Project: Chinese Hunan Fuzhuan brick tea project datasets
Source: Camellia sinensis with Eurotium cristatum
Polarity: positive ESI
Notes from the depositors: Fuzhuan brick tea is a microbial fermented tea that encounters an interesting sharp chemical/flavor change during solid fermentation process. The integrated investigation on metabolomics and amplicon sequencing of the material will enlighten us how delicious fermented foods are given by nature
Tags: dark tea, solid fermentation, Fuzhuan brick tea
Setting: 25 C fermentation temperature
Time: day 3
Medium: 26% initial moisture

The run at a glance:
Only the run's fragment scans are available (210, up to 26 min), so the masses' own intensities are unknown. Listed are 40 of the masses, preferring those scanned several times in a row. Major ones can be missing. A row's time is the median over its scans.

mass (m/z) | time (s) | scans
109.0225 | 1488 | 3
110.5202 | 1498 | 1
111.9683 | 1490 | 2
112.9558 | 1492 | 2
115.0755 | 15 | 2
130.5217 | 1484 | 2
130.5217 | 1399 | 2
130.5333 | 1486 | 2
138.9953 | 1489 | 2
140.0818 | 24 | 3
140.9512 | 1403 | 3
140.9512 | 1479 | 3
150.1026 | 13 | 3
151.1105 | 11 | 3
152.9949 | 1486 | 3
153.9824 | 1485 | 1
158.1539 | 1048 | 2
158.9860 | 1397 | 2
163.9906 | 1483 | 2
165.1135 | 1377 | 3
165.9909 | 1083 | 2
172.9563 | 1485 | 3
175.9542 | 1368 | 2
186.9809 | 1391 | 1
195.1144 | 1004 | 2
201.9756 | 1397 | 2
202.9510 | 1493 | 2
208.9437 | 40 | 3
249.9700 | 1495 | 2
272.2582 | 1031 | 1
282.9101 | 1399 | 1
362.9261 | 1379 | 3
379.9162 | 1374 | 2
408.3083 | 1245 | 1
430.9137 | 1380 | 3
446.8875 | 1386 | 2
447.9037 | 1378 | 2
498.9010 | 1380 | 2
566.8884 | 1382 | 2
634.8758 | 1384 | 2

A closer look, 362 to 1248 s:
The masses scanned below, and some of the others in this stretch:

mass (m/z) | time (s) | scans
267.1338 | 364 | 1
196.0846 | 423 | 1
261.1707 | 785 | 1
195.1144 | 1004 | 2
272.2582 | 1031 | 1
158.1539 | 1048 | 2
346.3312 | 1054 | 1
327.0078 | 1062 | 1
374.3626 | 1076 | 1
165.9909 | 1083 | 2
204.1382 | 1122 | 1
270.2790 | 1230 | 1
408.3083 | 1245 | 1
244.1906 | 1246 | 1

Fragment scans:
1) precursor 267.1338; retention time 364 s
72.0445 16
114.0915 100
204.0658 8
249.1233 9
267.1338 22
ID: Ion C13H19N2O4+, likely [M+H]+ of C13H18N2O4; structure open.
Annotated peaks: 267.1338 precursor | 249.1233 C13H17N2O3+ | 204.0658 C11H10NO3+ | 114.0915 C6H12NO+ | 72.0445 C3H6NO+

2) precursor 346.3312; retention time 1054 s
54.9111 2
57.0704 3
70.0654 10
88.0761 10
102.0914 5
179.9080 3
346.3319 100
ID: Composition C20H44NO3+; not identified further.
Annotated peaks: 346.3319 precursor | 57.0704 C4H9+

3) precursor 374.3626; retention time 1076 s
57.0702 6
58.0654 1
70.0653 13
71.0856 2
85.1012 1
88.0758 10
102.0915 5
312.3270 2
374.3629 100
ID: Ion formula probably C22H48NO3+.
Annotated peaks: 374.3629 precursor | 312.3270 C20H42NO+ | 102.0915 C5H12NO+ | 88.0758 C4H10NO+ | 85.1012 C6H13+ | 71.0856 C5H11+ | 70.0653 C4H8N+ | 58.0654 C3H8N+ | 57.0702 C4H9+

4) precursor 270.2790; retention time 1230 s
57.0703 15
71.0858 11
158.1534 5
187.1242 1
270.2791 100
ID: Ion C17H36NO+, likely [M+H]+ of C17H35NO; structure open.
Annotated peaks: 270.2791 precursor | 158.1534 C9H20NO+ | 71.0858 C5H11+ | 57.0703 C4H9+
Chance of each structure for C17H35NO [M+H]+: N,N-bis(2-ethylhexyl)formamide, CCCCC(CC)CN(C=O)CC(CC)CCCC, p=28% | N,N-dioctylformamide, CCCCCCCCN(C=O)CCCCCCCC, p=6% | N-octylnonanamide, CCCCCCCCNC(=O)CCCCCCCC, p=4% | something else, p=62%

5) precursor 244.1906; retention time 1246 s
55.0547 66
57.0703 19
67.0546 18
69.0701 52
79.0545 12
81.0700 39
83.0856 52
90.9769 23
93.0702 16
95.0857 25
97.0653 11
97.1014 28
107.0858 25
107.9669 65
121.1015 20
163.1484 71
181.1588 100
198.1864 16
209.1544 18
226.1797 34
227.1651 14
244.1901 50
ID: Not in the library, but it fragments like Brassylic acid (O=C(O)CCCCCCCCCCCC(=O)O) offset by -0.9840 = +HN -O. (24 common, 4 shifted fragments) That gives C13H25NO3 ([M+H]+). Most simply O replaced by NH (such as acid to amide), position undetermined. The scaffold is a hypothesis.
Annotated peaks: 244.1901 precursor | 227.1651 C13H23O3+ | 226.1797 C13H24NO2+ | 209.1544 C13H21O2+ | 198.1864 C12H24NO+ | 181.1588 C12H21O+ | 163.1484 C12H19+ | 121.1015 C9H13+ | 107.0858 C8H11+ | 97.1014 C7H13+ | 97.0653 C6H9O+ | 95.0857 C7H11+ | 93.0702 C7H9+ | 83.0856 C6H11+ | 81.0700 C6H9+ | 79.0545 C6H7+ | 69.0701 C5H9+ | 67.0546 C5H7+ | 57.0703 C4H9+ | 55.0547 C4H7+

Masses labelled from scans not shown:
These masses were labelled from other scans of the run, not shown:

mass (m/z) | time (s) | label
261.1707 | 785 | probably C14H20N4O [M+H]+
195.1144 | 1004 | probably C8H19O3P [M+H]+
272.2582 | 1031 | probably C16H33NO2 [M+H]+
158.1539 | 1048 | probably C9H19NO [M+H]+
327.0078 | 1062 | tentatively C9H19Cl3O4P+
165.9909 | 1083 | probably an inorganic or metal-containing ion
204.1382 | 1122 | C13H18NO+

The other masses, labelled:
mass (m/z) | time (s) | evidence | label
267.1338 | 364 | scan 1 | probably C13H18N2O4 [M+H]+
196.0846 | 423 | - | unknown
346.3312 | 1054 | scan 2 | C20H44NO3+
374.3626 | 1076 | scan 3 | tentatively C22H48NO3+
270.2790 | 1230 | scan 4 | probably C17H35NO [M+H]+
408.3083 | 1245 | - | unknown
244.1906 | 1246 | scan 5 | probably C13H25NO3 [M+H]+